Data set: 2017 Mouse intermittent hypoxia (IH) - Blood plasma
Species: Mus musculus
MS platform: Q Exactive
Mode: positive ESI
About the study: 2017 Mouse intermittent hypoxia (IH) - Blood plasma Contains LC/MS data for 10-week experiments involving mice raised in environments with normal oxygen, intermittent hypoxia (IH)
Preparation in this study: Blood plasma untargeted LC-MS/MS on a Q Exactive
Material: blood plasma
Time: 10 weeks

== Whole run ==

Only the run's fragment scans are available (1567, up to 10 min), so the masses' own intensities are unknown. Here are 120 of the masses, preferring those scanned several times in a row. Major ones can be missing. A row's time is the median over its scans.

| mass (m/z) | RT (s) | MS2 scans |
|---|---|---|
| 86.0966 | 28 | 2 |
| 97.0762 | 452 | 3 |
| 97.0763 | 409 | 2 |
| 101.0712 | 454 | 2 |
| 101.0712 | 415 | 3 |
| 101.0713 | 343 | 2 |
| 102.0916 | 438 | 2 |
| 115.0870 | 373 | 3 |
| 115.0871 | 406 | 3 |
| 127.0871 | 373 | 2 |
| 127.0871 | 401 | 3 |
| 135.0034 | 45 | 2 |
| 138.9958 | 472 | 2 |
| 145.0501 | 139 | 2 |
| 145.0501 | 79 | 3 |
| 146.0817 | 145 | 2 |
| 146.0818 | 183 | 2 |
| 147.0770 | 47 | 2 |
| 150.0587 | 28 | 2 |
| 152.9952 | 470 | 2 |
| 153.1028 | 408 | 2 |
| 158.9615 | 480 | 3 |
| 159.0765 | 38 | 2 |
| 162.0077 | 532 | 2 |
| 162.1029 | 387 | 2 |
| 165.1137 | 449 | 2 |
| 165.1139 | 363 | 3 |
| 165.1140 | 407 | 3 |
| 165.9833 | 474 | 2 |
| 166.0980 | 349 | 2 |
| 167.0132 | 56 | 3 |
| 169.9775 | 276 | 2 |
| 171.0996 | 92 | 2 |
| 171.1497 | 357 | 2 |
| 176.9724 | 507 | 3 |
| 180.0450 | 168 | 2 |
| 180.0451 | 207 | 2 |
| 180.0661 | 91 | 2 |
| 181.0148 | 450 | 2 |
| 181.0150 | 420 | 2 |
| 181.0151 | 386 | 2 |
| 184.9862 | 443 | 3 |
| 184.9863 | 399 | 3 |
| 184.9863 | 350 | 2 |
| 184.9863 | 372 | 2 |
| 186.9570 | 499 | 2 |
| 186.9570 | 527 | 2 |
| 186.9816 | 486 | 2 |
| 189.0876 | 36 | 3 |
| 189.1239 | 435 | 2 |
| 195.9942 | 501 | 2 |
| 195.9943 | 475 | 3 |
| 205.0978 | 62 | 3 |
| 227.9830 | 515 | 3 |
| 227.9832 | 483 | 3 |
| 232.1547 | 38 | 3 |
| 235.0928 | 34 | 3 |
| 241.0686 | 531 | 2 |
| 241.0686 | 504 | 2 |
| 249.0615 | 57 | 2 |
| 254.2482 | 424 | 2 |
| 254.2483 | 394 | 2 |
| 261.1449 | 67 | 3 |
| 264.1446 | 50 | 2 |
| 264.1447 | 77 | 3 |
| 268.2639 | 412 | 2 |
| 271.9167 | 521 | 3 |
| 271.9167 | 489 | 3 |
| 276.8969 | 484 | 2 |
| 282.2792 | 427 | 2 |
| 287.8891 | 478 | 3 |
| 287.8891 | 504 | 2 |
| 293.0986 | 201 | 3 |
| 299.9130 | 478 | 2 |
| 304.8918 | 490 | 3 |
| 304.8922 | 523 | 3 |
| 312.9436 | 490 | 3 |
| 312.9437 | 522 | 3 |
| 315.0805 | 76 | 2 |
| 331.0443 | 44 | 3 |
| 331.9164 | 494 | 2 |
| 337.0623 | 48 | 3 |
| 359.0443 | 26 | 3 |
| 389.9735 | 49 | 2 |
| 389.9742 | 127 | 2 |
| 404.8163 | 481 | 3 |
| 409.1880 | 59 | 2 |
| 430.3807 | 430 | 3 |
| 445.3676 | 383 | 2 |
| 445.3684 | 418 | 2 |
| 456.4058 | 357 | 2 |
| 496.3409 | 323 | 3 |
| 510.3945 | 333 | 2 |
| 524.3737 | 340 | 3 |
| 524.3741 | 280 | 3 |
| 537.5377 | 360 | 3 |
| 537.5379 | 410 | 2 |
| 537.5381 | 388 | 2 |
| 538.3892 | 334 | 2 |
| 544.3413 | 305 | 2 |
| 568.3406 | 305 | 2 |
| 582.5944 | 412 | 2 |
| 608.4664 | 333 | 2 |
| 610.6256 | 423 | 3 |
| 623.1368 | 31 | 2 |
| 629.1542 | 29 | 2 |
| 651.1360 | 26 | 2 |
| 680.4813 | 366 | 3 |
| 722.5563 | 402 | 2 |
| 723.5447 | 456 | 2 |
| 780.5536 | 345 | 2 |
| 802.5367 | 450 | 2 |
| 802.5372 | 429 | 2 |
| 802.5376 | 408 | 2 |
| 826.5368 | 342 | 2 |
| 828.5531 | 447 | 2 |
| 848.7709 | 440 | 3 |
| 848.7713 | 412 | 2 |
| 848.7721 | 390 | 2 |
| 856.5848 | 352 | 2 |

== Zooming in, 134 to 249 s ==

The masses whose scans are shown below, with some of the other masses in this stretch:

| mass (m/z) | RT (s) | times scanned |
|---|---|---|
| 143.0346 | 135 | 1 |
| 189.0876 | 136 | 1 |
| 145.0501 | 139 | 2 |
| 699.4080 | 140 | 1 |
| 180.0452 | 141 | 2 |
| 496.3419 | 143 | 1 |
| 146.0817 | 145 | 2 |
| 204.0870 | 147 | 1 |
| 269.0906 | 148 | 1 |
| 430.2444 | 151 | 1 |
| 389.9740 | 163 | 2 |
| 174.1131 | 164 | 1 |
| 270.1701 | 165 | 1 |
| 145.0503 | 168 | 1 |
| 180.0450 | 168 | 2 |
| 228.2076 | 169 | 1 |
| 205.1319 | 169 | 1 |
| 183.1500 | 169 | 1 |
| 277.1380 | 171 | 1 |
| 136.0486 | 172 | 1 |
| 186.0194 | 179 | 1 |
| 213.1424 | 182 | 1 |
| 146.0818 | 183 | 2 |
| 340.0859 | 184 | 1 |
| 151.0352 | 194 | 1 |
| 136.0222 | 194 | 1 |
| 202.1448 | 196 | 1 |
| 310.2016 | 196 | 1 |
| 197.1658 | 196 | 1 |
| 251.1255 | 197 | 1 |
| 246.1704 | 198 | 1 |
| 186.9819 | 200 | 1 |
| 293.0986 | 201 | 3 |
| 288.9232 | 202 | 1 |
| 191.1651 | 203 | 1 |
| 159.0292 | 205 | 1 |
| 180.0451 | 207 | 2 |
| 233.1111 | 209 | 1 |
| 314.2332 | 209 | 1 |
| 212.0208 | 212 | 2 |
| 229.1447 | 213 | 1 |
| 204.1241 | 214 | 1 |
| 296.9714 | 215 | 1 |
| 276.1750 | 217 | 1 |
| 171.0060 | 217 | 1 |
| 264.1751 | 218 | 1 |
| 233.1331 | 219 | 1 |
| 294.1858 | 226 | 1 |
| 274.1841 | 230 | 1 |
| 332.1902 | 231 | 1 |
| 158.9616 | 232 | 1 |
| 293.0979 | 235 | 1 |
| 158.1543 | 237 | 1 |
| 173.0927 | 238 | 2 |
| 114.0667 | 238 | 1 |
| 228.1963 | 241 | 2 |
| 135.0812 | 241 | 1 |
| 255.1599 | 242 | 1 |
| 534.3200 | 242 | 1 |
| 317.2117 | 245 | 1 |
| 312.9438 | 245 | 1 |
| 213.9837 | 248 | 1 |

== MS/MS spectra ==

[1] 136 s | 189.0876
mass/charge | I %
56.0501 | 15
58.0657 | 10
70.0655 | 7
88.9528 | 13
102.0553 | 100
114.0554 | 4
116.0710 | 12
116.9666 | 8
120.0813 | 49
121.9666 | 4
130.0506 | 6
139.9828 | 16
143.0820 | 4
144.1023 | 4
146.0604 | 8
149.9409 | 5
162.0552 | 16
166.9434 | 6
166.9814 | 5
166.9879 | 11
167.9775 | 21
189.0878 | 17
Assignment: Best ion formula, uncertain: C7H13N2O4+. A better scan would help confirm this.
Annotated peaks:
189.0878: C7H13N2O4+ (precursor)
130.0506: C5H8NO3+ loss of C2H5NO
116.0710: C5H10NO2+ loss of C2H3NO2
102.0553: C4H8NO2+ loss of C3H5NO2
70.0655: C4H8N+ loss of C3H5NO4
58.0657: C3H8N+ loss of C4H5NO4
56.0501: C3H6N+ loss of C4H7NO4

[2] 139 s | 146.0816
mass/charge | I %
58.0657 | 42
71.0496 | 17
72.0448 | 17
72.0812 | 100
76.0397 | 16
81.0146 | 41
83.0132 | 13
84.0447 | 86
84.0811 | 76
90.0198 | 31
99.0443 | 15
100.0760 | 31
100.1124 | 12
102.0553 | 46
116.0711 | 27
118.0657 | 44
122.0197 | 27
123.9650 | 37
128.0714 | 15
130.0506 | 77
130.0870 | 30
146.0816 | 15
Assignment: C6H12NO3+; most likely C6H11NO3 as [M+H]+. No structure assigned.
Annotated peaks:
146.0816: C6H12NO3+ (precursor)
130.0506: C5H8NO3+ loss of CH4
128.0714: C6H10NO2+ loss of H2O
116.0711: C5H10NO2+ loss of CH2O
102.0553: C4H8NO2+ loss of C2H4O
100.0760: C5H10NO+ loss of CH2O2
99.0443: C5H7O2+ loss of CH5NO
84.0811: C5H10N+ loss of CH2O3
84.0447: C4H6NO+ loss of C2H6O2
83.0132: C4H3O2+
76.0397: C2H6NO2+ loss of C4H6O
72.0812: C4H10N+ loss of C2H2O3
72.0448: C3H6NO+ loss of C3H6O2
71.0496: C4H7O+ loss of C2H5NO2
58.0657: C3H8N+ loss of C3H4O3

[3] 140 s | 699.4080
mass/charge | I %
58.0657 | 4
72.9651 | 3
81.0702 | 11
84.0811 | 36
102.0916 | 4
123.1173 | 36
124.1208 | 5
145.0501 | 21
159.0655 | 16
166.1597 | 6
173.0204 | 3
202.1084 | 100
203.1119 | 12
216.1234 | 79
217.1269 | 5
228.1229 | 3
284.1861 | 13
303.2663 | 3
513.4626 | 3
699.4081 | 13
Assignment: Small ions: 166.1597 C11H20N+, 123.1173 C9H15+, 84.0811 C5H10N+, 81.0702 C6H9+. Commonly read as 84.0811 (lysine or pipecolate immonium), though other structures fit. No confident formula. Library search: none.

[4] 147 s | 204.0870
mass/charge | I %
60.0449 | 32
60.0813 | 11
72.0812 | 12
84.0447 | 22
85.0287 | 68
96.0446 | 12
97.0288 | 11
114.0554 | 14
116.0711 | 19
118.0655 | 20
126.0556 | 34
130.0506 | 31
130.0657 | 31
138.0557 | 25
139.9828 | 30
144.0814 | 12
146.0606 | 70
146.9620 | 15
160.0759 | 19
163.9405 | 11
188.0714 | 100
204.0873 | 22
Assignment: Composition C8H14NO5+; not identified further.

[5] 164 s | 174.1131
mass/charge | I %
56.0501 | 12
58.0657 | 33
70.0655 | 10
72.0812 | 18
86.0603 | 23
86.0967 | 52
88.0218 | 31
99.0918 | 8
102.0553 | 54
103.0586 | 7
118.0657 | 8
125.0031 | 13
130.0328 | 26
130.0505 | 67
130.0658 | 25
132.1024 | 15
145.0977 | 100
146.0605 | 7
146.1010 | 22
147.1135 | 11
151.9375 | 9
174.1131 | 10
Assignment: C8H16NO3+; most likely C8H15NO3 as [M+H]+. No structure assigned. Class: Carboxylic acids and derivatives.
Possible structures for C8H15NO3 [M+H]+ (probability):
N-acetyl-l-leucine, CC(=O)NC(CC(C)C)C(=O)O 0.21
N-Acetyl-allo-isoleucine, CCC(C)C(NC(C)=O)C(=O)O 0.12
N-acetyl-d-norleucine, CCCCC(NC(C)=O)C(=O)O 0.04
not listed 0.63
Annotated peaks:
174.1131: C8H16NO3+ (precursor)
132.1024: C6H14NO2+ loss of C2H2O
130.0505: C5H8NO3+ loss of C3H8
102.0553: C4H8NO2+ loss of C4H8O
86.0967: C5H12N+ loss of C3H4O3
86.0603: C4H8NO+ loss of C4H8O2
72.0812: C4H10N+ loss of C4H6O3
70.0655: C4H8N+ loss of C4H8O3
58.0657: C3H8N+ loss of C5H8O3
56.0501: C3H6N+ loss of C5H10O3

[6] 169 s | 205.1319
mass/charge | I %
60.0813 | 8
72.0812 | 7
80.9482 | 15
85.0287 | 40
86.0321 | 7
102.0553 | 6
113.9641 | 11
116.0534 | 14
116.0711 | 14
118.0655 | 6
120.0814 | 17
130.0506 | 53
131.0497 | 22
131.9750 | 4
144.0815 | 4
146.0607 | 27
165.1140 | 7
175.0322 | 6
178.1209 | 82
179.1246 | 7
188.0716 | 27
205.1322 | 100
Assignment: Composition C10H18N2NaO+; not identified further. This ion alone may not settle the call.

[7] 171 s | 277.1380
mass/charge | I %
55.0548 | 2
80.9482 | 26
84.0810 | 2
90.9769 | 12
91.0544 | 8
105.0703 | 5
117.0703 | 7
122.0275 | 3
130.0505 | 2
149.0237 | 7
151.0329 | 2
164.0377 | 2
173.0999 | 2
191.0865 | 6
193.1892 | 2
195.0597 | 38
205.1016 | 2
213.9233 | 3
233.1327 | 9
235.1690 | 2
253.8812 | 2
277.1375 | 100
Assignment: Best ion formula, uncertain: C15H21N2OS+.

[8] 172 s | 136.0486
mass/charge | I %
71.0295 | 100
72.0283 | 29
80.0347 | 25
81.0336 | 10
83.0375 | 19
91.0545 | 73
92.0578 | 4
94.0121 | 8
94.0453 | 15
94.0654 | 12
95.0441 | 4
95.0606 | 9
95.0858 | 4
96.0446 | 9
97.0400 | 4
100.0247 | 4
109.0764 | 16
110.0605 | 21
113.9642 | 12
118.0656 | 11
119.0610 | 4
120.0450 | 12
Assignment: No confident formula. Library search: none.

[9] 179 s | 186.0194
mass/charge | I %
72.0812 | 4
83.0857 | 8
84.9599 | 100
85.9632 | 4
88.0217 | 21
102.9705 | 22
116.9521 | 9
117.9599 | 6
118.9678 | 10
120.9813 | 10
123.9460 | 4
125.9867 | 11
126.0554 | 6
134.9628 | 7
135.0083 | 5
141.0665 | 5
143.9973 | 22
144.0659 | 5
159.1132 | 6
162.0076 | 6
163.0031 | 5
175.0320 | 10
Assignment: No confident formula. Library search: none.

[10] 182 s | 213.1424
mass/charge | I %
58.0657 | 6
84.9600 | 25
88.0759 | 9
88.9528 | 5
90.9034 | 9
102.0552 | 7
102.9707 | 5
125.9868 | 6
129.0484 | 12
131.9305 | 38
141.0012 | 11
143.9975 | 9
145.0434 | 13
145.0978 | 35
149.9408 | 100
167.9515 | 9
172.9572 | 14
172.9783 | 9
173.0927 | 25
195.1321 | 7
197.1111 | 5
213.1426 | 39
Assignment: Small ions: 58.0657 C3H8N+. No confident formula. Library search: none.

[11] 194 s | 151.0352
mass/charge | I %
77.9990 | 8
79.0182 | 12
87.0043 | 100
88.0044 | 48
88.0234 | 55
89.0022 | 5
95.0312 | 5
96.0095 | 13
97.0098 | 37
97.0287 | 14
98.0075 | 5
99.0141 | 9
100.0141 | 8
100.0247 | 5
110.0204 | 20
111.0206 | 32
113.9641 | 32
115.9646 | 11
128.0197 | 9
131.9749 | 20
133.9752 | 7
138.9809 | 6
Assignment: Small ions: 97.0287 C5H5O2+. No confident formula. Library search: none.

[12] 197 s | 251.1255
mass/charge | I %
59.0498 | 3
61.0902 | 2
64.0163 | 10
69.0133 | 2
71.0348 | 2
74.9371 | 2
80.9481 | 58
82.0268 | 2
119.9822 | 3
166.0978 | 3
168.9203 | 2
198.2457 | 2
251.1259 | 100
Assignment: Composition C12H20NaO4+; not identified further. This ion alone may not settle the call.

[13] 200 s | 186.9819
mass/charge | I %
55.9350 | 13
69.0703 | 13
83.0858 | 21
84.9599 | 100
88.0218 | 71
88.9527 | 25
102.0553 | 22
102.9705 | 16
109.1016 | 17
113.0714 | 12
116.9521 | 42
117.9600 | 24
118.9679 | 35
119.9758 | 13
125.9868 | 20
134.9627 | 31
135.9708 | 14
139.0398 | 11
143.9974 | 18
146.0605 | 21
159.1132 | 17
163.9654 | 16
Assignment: No confident formula. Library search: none.

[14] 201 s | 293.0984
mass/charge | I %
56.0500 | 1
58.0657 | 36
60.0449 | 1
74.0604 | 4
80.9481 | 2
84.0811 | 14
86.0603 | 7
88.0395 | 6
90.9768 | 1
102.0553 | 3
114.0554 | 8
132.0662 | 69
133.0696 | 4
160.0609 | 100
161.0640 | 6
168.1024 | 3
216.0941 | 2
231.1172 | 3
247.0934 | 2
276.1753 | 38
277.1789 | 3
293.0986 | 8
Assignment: Tentatively EDTA, O=C(O)CN(CCN(CC(=O)O)CC(=O)O)CC(=O)O (C10H16N2O8, [M+H]+). Class: Carboxylic acids and derivatives.
Possible structures for C10H16N2O8 [M+H]+ (probability):
EDTA, O=C(O)CN(CCN(CC(=O)O)CC(=O)O)CC(=O)O 0.66
not listed 0.34
Annotated peaks:
293.0986: C10H17N2O8+ (precursor)
160.0609: C6H10NO4+ loss of C4H7NO4
132.0662: C5H10NO3+ loss of C5H7NO5
114.0554: C5H8NO2+ loss of C5H9NO6
88.0395: C3H6NO2+
86.0603: C4H8NO+
84.0811: C5H10N+
58.0657: C3H8N+

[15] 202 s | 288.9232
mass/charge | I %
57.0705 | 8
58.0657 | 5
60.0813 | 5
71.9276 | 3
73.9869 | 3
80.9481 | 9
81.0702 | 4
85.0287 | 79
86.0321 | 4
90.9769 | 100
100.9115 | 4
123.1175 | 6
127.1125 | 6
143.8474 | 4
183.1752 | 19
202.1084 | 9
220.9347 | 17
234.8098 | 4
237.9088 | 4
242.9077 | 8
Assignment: Likely inorganic or metal-containing ion. A better scan would help confirm this.

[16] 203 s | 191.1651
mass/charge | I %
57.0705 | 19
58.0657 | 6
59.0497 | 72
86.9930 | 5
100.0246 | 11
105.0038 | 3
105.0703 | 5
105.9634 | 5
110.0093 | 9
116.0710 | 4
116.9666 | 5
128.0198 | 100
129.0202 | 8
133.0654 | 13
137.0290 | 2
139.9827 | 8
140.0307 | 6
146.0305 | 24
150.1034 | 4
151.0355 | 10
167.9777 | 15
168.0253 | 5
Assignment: C10H23O3+; most likely C10H22O3 as [M+H]+. No structure assigned. Much of the strong signal is not assigned to this ion.

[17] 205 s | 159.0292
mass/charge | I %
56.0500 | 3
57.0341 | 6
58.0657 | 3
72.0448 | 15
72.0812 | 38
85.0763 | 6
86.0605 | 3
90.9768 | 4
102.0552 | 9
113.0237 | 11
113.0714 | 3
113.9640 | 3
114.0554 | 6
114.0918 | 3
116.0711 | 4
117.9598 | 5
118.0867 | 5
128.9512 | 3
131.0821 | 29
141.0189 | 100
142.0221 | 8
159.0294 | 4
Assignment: C6H7O5+; most likely C6H6O5 as [M+H]+. No structure assigned.
Possible structures for C6H6O5 [M+H]+ (probability):
O=c1cc(CO)oc(O)c1O (in silico) 0.12
2-[(2S)-3-hydroxy-5-oxo-2H-furan-2-yl]acetic acid, O=C(O)CC1OC(=O)C=C1O 0.05
not listed 0.83
Annotated peaks:
159.0294: C6H7O5+ (precursor)
141.0189: C6H5O4+ loss of H2O
113.0237: C5H5O3+ loss of CH2O2
57.0341: C3H5O+ loss of C3H2O4

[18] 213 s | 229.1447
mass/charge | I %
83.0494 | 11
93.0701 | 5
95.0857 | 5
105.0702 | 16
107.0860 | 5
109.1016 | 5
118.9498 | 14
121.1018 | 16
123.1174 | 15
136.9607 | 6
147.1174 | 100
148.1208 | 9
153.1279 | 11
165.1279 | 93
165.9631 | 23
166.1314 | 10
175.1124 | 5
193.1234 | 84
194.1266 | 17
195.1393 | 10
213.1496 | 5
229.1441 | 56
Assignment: Tentatively the lipid FA 12:2;O2 (C12H20O4, [M+H]+).
Annotated peaks:
229.1441: C12H21O4+ (precursor)
193.1234: C12H17O2+ loss of 2 H2O
175.1124: C12H15O+ loss of 3 H2O
165.1279: C11H17O+ loss of CH2O2 + H2O
153.1279: C10H17O+ loss of C2H4O3
147.1174: C11H15+
123.1174: C9H15+ loss of C3H6O4
121.1018: C9H13+ loss of C3H8O4
109.1016: C8H13+ loss of C4H8O4
107.0860: C8H11+ loss of C4H10O4
105.0702: C8H9+
95.0857: C7H11+ loss of C5H10O4
93.0701: C7H9+ loss of C5H12O4
83.0494: C5H7O+ loss of C7H14O3

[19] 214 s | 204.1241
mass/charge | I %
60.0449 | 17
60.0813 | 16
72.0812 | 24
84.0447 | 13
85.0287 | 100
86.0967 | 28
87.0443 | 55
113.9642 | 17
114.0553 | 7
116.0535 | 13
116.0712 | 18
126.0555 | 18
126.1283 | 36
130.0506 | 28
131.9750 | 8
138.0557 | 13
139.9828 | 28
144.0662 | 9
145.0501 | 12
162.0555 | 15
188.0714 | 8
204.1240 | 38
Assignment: Best ion formula, uncertain: C9H18NO4+.
Annotated peaks:
204.1240: C9H18NO4+ (precursor)
145.0501: C6H9O4+ loss of C3H9N
144.0662: C6H10NO3+ loss of C3H8O
138.0557: C7H8NO2+
130.0506: C5H8NO3+ loss of C4H10O
126.1283: C8H16N+ loss of CH2O4
126.0555: C6H8NO2+
116.0712: C5H10NO2+ loss of C4H8O2
114.0553: C5H8NO2+ loss of C4H10O2
87.0443: C4H7O2+ loss of C5H11NO2
86.0967: C5H12N+ loss of C4H6O4
85.0287: C4H5O2+ loss of C5H13NO2
84.0447: C4H6NO+ loss of C5H12O3
72.0812: C4H10N+ loss of C5H8O4
60.0813: C3H10N+ loss of C6H8O4
60.0449: C2H6NO+ loss of C7H12O3

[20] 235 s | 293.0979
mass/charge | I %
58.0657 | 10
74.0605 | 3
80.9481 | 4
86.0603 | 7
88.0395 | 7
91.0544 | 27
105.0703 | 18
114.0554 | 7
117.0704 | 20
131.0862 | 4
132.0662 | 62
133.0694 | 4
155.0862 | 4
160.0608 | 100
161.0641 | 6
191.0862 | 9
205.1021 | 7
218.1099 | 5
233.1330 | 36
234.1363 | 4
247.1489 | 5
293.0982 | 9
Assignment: Tentatively EDTA, O=C(O)CN(CCN(CC(=O)O)CC(=O)O)CC(=O)O (C10H16N2O8, [M+H]+). Class: Carboxylic acids and derivatives.
Possible structures for C10H16N2O8 [M+H]+ (probability):
EDTA, O=C(O)CN(CCN(CC(=O)O)CC(=O)O)CC(=O)O 0.50
CN(CCN(C)C(C(=O)O)C(=O)O)C(C(=O)O)C(=O)O 0.07
O=CC(O)N(CCN(CC(=O)O)CC(=O)O)CC(=O)O 0.04
O=COCN(CCN(COC=O)CC(=O)O)CC(=O)O 0.03
not listed 0.36
Annotated peaks:
293.0982: C10H17N2O8+ (precursor)
160.0608: C6H10NO4+ loss of C4H7NO4
132.0662: C5H10NO3+ loss of C5H7NO5
117.0704: C9H9+
114.0554: C5H8NO2+ loss of C5H9NO6
105.0703: C8H9+ loss of C2H8N2O8
91.0544: C7H7+
88.0395: C3H6NO2+
86.0603: C4H8NO+
58.0657: C3H8N+

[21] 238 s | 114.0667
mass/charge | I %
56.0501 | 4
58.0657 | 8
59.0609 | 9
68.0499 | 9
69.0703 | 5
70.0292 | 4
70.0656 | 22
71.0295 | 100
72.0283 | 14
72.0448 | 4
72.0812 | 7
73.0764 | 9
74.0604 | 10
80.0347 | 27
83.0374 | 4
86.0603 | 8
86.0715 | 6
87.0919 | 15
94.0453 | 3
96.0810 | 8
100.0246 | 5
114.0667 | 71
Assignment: Best ion formula, uncertain: C4H8N3O+. The call may need more than this one scan. Much of the strong signal is not assigned to this ion.

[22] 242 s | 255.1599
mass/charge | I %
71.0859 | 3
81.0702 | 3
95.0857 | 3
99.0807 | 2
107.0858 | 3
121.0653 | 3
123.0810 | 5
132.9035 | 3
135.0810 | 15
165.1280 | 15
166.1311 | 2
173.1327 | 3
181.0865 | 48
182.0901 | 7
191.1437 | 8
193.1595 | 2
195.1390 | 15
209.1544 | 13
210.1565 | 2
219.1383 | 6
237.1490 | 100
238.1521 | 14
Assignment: C14H23O4+; most likely C14H22O4 as [M+H]+. No structure assigned.
Annotated peaks:
237.1490: C14H21O3+ loss of H2O
219.1383: C14H19O2+ loss of 2 H2O
209.1544: C13H21O2+ loss of CH2O2
195.1390: C12H19O2+ loss of C2H4O2
191.1437: C13H19O+ loss of CH2O2 + H2O
181.0865: C10H13O3+ loss of C4H10O
165.1280: C11H17O+ loss of C3H6O3
135.0810: C9H11O+ loss of C5H12O3
123.0810: C8H11O+ loss of C6H12O3

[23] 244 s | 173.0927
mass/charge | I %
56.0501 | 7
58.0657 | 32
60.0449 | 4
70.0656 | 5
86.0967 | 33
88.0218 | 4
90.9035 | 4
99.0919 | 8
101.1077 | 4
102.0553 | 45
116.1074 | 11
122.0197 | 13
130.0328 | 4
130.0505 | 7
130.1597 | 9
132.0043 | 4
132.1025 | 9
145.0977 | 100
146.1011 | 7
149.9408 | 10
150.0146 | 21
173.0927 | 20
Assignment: C7H13N2O3+; most likely C7H12N2O3 as [M+H]+. No structure assigned. Class: Carboxylic acids and derivatives.
Possible structures for C7H12N2O3 [M+H]+ (probability):
2-(4-methyl-2-oxopiperazin-1-yl)acetic acid, CN1CCN(CC(=O)O)C(=O)C1 0.09
1,4-dimethyl-5-oxopiperazine-2-carboxylic acid, CN1CC(C(=O)O)N(C)CC1=O 0.04
not listed 0.87
Annotated peaks:
173.0927: C7H13N2O3+ (precursor)
145.0977: C6H13N2O2+ loss of CO
130.0505: C5H8NO3+ loss of C2H5N
102.0553: C4H8NO2+ loss of C3H5NO
99.0919: C5H11N2+ loss of C2H2O3
86.0967: C5H12N+ loss of C2HNO3
70.0656: C4H8N+ loss of C3H5NO3
60.0449: C2H6NO+ loss of C5H7NO2
58.0657: C3H8N+ loss of C4H5NO3
56.0501: C3H6N+ loss of C4H7NO3

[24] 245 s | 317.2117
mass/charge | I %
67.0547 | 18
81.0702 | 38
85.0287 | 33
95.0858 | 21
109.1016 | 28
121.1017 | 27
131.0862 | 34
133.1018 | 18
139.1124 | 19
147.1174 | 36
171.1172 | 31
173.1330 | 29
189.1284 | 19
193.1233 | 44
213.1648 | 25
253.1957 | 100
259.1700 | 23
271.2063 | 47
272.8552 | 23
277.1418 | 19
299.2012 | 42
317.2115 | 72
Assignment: Composition C20H29O3+; not identified further.
Annotated peaks:
317.2115: C20H29O3+ (precursor)
299.2012: C20H27O2+ loss of H2O
271.2063: C19H27O+ loss of CH2O2
259.1700: C17H23O2+ loss of C3H6O
253.1957: C19H25+ loss of CH2O2 + H2O
213.1648: C16H21+ loss of C4H8O3
193.1233: C12H17O2+ loss of C8H12O
189.1284: C13H17O+ loss of C7H12O2
173.1330: C13H17+ loss of C7H12O3
171.1172: C13H15+ loss of C7H14O3
147.1174: C11H15+ loss of C9H14O3
139.1124: C9H15O+ loss of C11H14O2
133.1018: C10H13+ loss of C10H16O3
131.0862: C10H11+ loss of C10H18O3
121.1017: C9H13+ loss of C11H16O3
109.1016: C8H13+
95.0858: C7H11+
85.0287: C4H5O2+
81.0702: C6H9+
67.0547: C5H7+

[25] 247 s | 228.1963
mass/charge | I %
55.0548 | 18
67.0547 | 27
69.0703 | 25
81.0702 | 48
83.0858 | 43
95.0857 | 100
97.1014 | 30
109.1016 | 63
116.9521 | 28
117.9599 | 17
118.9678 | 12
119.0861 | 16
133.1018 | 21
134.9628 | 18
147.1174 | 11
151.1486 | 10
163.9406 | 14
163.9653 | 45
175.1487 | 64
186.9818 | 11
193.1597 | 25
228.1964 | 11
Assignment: Composition C13H26NO2+; not identified further.
Annotated peaks:
228.1964: C13H26NO2+ (precursor)
193.1597: C13H21O+ loss of H2O + NH3
175.1487: C13H19+ loss of 2 H2O + NH3
151.1486: C11H19+ loss of C2H7NO2
147.1174: C11H15+
133.1018: C10H13+
119.0861: C9H11+
109.1016: C8H13+ loss of C5H13NO2
97.1014: C7H13+ loss of C6H13NO2
95.0857: C7H11+ loss of C6H15NO2
83.0858: C6H11+ loss of C7H15NO2
81.0702: C6H9+ loss of C7H17NO2
69.0703: C5H9+ loss of C8H17NO2
67.0547: C5H7+ loss of C8H19NO2
55.0548: C4H7+ loss of C9H19NO2

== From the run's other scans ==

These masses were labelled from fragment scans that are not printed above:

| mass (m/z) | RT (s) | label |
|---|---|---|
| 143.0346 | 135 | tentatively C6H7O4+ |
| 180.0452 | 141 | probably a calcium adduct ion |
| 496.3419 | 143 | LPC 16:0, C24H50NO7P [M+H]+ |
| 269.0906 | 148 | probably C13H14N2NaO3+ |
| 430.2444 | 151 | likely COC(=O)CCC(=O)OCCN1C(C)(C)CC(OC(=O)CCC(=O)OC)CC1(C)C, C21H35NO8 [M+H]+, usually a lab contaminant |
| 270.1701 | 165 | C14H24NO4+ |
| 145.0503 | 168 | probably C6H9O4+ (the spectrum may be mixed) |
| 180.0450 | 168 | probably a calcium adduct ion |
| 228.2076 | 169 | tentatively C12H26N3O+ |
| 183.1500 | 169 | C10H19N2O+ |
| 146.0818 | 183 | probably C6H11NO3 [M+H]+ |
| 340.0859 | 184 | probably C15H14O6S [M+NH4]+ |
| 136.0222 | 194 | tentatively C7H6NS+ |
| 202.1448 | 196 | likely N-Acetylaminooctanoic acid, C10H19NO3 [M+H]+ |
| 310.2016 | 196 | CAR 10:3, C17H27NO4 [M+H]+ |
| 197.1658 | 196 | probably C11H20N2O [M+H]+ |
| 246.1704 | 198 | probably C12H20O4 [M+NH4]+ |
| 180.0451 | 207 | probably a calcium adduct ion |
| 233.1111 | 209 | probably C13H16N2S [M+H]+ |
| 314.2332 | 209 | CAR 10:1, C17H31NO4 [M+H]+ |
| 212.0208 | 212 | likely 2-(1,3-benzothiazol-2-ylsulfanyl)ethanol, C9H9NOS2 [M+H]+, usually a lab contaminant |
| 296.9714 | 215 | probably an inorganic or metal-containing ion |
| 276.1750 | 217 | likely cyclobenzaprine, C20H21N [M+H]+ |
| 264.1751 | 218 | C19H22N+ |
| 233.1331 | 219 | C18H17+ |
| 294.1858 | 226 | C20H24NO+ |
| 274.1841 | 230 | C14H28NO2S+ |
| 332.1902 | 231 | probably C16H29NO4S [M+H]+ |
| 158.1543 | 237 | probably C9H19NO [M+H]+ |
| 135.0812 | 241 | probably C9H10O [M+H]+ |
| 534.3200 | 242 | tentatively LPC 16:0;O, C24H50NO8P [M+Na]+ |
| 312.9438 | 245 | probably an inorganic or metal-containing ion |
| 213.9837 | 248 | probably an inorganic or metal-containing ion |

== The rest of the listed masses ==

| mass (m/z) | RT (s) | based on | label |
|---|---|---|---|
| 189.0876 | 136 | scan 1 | tentatively C7H13N2O4+ |
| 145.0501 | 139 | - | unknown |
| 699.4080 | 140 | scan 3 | unknown |
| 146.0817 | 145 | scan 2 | probably C6H11NO3 [M+H]+ |
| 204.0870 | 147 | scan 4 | probably C8H14NO5+ |
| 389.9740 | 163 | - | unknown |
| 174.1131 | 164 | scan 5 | probably C8H15NO3 [M+H]+ |
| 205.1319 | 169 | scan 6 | probably C10H18N2NaO+ |
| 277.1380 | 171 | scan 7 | tentatively C15H21N2OS+ |
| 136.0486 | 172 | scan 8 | unknown |
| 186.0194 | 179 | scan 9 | unknown |
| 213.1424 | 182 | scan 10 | unknown |
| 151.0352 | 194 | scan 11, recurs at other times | unknown (perhaps background, or a peak's tail) |
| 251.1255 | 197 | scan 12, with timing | probably [M+Na]+ of the molecule that gives 246.1704 (C12H20O4) |
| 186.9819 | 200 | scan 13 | unknown |
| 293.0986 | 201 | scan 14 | tentatively EDTA, C10H16N2O8 [M+H]+, usually a lab contaminant |
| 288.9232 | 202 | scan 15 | probably an inorganic or metal-containing ion |
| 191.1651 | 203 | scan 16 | probably C10H22O3 [M+H]+ (the spectrum may be mixed) |
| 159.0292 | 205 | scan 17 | probably C6H6O5 [M+H]+ |
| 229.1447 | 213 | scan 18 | tentatively FA 12:2;O2, C12H20O4 [M+H]+ |
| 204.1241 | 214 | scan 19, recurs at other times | tentatively C9H18NO4+ (perhaps background, or a peak's tail) |
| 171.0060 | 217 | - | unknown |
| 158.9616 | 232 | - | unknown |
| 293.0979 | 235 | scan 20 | tentatively EDTA, C10H16N2O8 [M+H]+, usually a lab contaminant |
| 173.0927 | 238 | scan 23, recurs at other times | probably C7H12N2O3 [M+H]+ (perhaps background, or a peak's tail) |
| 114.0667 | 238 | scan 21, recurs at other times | tentatively C4H8N3O+ (the spectrum may be mixed) (perhaps background, or a peak's tail) |
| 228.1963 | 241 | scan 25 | C13H26NO2+ |
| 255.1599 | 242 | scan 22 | probably C14H22O4 [M+H]+ |
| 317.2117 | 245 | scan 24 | C20H29O3+ |

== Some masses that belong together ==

- At 198 s, 2 masses probably come from one molecule, C12H20O4: 246.1704 [M+NH4]+ and 251.1255 [M+Na]+.